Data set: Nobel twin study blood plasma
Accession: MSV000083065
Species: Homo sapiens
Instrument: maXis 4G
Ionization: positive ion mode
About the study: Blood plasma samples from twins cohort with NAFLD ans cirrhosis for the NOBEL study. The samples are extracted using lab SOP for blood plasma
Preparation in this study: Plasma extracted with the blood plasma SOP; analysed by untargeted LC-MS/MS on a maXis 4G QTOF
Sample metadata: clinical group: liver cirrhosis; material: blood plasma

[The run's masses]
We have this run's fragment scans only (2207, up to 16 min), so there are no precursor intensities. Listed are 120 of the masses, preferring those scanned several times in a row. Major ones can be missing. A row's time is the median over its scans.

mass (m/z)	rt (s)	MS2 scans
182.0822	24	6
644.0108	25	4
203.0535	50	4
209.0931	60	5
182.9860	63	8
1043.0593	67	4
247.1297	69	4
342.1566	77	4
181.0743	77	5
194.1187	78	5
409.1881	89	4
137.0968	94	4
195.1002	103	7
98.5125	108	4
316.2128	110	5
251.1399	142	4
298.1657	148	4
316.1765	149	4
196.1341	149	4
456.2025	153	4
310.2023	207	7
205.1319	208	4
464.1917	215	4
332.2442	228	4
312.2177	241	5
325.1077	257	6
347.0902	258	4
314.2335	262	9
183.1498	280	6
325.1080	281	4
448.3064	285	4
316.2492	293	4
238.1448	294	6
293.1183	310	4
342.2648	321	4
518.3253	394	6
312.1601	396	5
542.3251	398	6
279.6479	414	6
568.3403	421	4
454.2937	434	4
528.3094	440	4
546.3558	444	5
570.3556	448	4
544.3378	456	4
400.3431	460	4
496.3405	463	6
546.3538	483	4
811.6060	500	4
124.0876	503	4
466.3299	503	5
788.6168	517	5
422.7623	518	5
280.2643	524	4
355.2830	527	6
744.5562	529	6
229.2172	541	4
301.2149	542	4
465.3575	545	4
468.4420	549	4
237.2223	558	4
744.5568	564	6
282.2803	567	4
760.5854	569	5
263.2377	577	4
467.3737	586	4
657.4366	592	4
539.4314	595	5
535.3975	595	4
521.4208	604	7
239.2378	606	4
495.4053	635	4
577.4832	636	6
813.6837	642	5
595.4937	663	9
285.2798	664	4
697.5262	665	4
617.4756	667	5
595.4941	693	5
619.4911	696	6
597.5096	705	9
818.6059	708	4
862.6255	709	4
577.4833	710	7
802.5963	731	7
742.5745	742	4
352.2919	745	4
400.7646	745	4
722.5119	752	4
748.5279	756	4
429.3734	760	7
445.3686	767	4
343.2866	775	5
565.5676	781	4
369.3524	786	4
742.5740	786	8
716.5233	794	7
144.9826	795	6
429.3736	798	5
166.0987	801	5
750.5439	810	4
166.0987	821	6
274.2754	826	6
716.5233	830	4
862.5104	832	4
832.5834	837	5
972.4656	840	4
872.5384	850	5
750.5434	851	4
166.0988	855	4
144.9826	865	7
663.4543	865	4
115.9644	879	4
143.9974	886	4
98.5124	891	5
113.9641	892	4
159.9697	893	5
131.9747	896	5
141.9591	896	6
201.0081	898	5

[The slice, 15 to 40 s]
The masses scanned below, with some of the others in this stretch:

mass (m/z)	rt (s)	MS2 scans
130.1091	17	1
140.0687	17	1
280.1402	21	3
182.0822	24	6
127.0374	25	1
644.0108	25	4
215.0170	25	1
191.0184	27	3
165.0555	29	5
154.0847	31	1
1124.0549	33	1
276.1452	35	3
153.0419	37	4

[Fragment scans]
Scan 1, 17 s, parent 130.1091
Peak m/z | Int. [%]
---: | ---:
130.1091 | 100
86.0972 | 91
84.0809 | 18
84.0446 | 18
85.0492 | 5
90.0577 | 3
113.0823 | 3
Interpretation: Ion C4H12N5+, likely [M+H]+ of C4H11N5; structure open.

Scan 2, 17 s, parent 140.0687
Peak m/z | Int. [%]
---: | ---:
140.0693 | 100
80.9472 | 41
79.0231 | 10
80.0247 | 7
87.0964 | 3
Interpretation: Tentative composition C5H11NNaO2+. This ion alone may not settle the call.

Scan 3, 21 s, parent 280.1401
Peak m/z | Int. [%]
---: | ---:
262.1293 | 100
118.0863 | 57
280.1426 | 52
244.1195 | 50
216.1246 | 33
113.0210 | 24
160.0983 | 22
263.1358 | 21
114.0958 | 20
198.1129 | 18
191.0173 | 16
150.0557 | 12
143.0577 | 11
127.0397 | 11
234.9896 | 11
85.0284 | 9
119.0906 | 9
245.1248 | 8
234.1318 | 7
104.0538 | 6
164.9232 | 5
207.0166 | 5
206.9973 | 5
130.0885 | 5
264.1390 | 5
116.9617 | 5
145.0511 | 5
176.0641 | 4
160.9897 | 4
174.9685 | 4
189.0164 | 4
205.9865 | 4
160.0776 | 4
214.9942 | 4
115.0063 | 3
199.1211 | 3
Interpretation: Ion C11H22NO7+, likely [M+H]+ of C11H21NO7; structure open. Confidence 0.94. Likely class: Carboxylic acids and derivatives.
Ranked candidates for C11H21NO7 [M+H]+:
- CC(C)C(NC(C=O)C(O)C(O)C(O)CO)C(=O)O, p=0.18
- CC(C)C(NC1OC(CO)C(O)C(O)C1O)C(=O)O, p=0.17
- N-(1-deoxy-fructopyranos-1-yl)-valine betaine, CC(C)C(NCC1(O)OCC(O)C(O)C1O)C(=O)O, p=0.04
- N-(1-Deoxy-1-fructosyl)valine, CC(C)C(NCC1(O)OC(CO)C(O)C1O)C(=O)O, p=0.03
- something else, p=0.58
Peaks:
- 85.0284 C4H5O2+ (loss of C7H17NO5)
- 118.0863 C5H12NO2+ (loss of C6H10O5)
- 127.0397 C6H7O3+
- 145.0511 C6H9O4+ (loss of C5H13NO3)
- 150.0557 C8H8NO2+
- 160.0983 C7H14NO3+ (loss of C4H8O4)
- 198.1129 C10H16NO3+
- 216.1246 C10H18NO4+ (loss of CH2O2 + H2O)
- 244.1195 C11H18NO5+ (loss of 2 H2O)
- 262.1293 C11H20NO6+ (loss of H2O)
- 280.1426 C11H22NO7+ (precursor)

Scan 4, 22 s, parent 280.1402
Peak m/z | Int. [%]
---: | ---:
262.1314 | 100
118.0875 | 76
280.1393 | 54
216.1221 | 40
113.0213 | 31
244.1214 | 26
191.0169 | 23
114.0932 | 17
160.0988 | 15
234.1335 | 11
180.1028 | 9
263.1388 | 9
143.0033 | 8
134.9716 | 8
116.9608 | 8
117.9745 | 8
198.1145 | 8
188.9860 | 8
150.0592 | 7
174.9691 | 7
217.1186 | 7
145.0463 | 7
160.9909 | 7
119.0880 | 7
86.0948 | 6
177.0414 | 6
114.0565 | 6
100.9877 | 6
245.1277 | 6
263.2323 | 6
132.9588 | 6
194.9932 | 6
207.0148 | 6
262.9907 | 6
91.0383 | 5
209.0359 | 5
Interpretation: Tentative composition C11H22NO7+. Confidence 0.74.
Ranked candidates for C11H21NO7 [M+H]+:
- N-(1-deoxy-fructopyranos-1-yl)-valine betaine, CC(C)C(NCC1(O)OCC(O)C(O)C1O)C(=O)O, p=0.14
- CC(C)C(N=CC(O)C(O)C(O)C(O)CO)C(=O)O, p=0.12
- CC(C)C(NCC(=O)C(O)C(O)C(O)CO)C(=O)O, p=0.11
- N-(1-Deoxy-1-fructosyl)valine, CC(C)C(NCC1(O)OC(CO)C(O)C1O)C(=O)O, p=0.10
- something else, p=0.53
Peaks:
- 91.0383 C3H7O3+ (loss of C8H15NO4)
- 100.9877 C3HO4+
- 114.0565 C5H8NO2+ (loss of C6H14O5)
- 118.0875 C5H12NO2+ (loss of C6H10O5)
- 177.0414 C6H9O6+ (loss of C5H13NO)
- 180.1028 C10H14NO2+
- 198.1145 C10H16NO3+
- 216.1221 C10H18NO4+ (loss of CH2O2 + H2O)
- 234.1335 C10H20NO5+ (loss of CH2O2)
- 262.1314 C11H20NO6+ (loss of H2O)
- 280.1393 C11H22NO7+ (precursor)

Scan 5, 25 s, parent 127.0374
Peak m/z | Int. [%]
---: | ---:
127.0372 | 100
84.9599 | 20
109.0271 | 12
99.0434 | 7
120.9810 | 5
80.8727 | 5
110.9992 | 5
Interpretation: Tentative composition C4H8NaO3+. A better scan would help confirm this.

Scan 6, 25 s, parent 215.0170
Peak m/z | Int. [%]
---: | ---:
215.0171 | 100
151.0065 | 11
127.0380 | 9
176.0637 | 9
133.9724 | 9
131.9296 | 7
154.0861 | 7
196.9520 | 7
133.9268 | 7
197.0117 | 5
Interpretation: Tentative composition C6H8NaO7+. A better scan would help confirm this.

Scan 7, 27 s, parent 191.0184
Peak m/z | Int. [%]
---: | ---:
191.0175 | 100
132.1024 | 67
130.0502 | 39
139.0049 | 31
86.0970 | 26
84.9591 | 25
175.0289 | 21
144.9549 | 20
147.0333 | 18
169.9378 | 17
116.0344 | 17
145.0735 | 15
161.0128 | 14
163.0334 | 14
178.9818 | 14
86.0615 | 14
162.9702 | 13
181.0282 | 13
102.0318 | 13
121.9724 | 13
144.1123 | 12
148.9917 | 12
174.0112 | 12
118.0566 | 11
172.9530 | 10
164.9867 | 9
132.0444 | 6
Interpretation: Tentative composition C5H4N4NaO3+. This ion alone may not settle the call. Some main peaks are unassigned, so the spectrum may be mixed.

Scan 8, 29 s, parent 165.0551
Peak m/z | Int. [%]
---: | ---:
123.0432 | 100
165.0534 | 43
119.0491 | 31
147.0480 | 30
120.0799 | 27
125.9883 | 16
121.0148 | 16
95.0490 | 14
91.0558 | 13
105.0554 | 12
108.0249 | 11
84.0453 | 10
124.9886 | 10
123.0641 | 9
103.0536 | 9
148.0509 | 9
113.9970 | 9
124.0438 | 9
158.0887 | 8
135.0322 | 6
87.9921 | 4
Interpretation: Neutral losses: CH2O2 to 119.0491, C2H2O3 to 91.0558. Fragments with one fitting formula: 91.0558 C7H7+, 84.0453 C4H6NO+.

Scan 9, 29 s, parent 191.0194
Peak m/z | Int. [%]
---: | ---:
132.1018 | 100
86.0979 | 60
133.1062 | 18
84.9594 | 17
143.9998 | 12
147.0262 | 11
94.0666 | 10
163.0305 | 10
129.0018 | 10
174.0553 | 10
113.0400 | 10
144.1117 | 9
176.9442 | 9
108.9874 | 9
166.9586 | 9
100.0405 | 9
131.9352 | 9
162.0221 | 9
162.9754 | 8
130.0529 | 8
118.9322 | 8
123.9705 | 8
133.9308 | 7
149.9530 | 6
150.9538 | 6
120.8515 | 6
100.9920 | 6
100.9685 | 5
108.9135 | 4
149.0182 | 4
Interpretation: Fragments with one fitting formula: 113.0400 C9H5+.

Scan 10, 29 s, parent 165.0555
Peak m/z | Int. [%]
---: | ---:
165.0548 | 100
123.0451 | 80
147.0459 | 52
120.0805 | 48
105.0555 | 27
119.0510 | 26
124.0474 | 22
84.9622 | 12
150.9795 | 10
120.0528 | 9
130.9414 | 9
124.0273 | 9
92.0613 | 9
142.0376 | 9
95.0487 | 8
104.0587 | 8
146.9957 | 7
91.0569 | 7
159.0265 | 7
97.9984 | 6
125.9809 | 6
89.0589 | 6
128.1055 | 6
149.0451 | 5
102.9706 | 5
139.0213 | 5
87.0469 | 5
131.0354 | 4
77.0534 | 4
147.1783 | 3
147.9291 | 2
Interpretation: Neutral losses: H2O to 147.0459, C2H2O to 123.0451, CH2O2 to 119.0510. Fragments with one fitting formula: 89.0589 C4H9O2+.

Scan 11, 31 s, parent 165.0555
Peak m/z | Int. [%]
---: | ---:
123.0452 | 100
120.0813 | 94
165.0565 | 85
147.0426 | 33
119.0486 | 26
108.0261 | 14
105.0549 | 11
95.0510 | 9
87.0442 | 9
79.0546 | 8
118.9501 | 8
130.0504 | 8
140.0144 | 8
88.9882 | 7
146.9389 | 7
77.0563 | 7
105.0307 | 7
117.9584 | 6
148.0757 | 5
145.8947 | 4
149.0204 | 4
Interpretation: Neutral losses: C2H2O to 123.0452. Fragments with one fitting formula: 123.0452 C7H7O2+, 87.0442 C4H7O2+, 79.0546 C6H7+.

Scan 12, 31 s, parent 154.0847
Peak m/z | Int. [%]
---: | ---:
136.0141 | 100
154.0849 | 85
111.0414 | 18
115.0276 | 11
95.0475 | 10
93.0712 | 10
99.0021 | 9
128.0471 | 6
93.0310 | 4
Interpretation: Tentative composition C6H13NNaO2+. A better scan would help confirm this.

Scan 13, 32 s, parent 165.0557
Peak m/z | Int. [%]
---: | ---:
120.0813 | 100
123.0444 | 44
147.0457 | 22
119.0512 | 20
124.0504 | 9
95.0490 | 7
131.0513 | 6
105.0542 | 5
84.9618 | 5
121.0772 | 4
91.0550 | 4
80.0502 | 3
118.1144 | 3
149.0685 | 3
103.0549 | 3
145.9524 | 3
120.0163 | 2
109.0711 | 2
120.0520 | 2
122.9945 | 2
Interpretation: Neutral losses: H2O to 147.0457, C2H2O to 123.0444, CH2O2 to 119.0512.

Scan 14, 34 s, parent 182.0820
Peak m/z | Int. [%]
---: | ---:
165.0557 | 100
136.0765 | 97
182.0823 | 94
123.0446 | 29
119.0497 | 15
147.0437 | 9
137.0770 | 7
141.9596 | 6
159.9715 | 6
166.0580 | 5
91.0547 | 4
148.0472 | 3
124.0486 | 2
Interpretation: [M+H]+ of Tyrosine (C9H11NO3); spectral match. NC(Cc1ccc(O)cc1)C(=O)O.
Peaks:
- 91.0547 C7H7+ (loss of C2H5NO3)
- 119.0497 C8H7O+ (loss of CH5NO2)
- 123.0446 C7H7O2+ (loss of C2H5NO)
- 136.0765 C8H10NO+ (loss of CH2O2)
- 147.0437 C9H7O2+ (loss of H2O + NH3)
- 165.0557 C9H9O3+ (loss of NH3)
- 182.0823 C9H12NO3+ (precursor)

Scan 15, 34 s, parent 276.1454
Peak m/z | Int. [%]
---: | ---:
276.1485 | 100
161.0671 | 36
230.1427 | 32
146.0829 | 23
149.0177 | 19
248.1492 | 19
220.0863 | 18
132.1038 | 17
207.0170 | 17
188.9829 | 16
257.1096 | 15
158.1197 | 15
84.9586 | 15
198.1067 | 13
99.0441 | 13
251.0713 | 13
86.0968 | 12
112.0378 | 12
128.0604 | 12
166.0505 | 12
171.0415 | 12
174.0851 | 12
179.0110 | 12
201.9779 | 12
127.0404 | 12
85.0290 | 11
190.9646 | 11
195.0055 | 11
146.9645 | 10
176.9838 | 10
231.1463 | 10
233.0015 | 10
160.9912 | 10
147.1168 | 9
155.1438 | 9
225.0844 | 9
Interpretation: Neutral losses: CO to 248.1492. Fragments with one fitting formula: 86.0968 C5H12N+, 85.0290 C4H5O2+.

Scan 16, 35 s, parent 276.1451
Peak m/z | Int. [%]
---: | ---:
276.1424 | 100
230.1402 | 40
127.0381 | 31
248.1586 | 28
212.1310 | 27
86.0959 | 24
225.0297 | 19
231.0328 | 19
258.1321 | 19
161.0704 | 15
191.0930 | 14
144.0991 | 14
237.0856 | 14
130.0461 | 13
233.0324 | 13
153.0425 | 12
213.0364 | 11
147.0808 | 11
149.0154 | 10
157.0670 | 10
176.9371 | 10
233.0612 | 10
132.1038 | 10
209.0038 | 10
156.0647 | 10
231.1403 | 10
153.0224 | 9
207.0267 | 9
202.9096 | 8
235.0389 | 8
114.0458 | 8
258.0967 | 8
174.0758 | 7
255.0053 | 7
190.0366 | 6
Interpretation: Neutral losses: CH2O2 to 230.1402. Fragments with one fitting formula: 86.0959 C5H12N+.

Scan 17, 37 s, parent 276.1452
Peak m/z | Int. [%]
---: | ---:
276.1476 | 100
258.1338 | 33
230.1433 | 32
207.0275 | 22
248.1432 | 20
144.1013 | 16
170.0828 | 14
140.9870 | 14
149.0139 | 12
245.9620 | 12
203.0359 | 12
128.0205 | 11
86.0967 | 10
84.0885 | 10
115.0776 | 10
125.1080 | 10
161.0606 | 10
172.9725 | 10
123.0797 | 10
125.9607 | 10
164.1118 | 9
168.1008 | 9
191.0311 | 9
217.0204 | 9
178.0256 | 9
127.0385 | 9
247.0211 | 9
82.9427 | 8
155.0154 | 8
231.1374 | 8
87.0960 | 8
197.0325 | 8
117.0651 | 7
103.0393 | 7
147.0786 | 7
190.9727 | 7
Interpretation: The ion is C12H22NO6+. A better scan would help confirm this.

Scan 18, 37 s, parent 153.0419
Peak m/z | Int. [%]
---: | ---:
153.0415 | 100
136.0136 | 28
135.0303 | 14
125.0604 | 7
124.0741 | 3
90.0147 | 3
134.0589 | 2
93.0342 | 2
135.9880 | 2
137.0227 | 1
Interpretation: [M+H]+ of C5H4N4O2; best candidate, uncertain: Oxypurinol, O=c1nc2[nH][nH]cc-2c(=O)[nH]1. Confidence 0.62.
Ranked candidates for C5H4N4O2 [M+H]+:
- Oxypurinol, O=c1nc2[nH][nH]cc-2c(=O)[nH]1, p=0.62
- something else, p=0.38
Peaks:
- 135.0303 C5H3N4O+ (loss of H2O)
- 153.0415 C5H5N4O2+ (precursor)

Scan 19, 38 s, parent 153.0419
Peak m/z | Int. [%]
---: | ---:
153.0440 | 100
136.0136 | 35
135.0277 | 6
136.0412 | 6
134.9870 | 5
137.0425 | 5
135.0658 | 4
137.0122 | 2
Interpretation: Formula candidates: C5H5N4O2+ 0.76. If right, neutral C5H4N4O2, [M+H]+.

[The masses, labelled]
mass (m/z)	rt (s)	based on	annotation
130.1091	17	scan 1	probably C4H11N5 [M+H]+
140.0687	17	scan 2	tentatively C5H11NNaO2+
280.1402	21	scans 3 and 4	probably C11H21NO7 [M+H]+
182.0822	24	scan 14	putatively Tyrosine, C9H11NO3 [M+H]+
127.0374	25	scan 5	tentatively C4H8NaO3+
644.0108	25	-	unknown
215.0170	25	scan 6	tentatively C6H8NaO7+
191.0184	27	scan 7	tentatively C5H4N4NaO3+ (the spectrum may be mixed)
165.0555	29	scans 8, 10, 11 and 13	unknown
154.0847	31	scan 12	tentatively C6H13NNaO2+
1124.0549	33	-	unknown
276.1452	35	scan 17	probably C12H22NO6+
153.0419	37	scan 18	tentatively Oxypurinol, C5H4N4O2 [M+H]+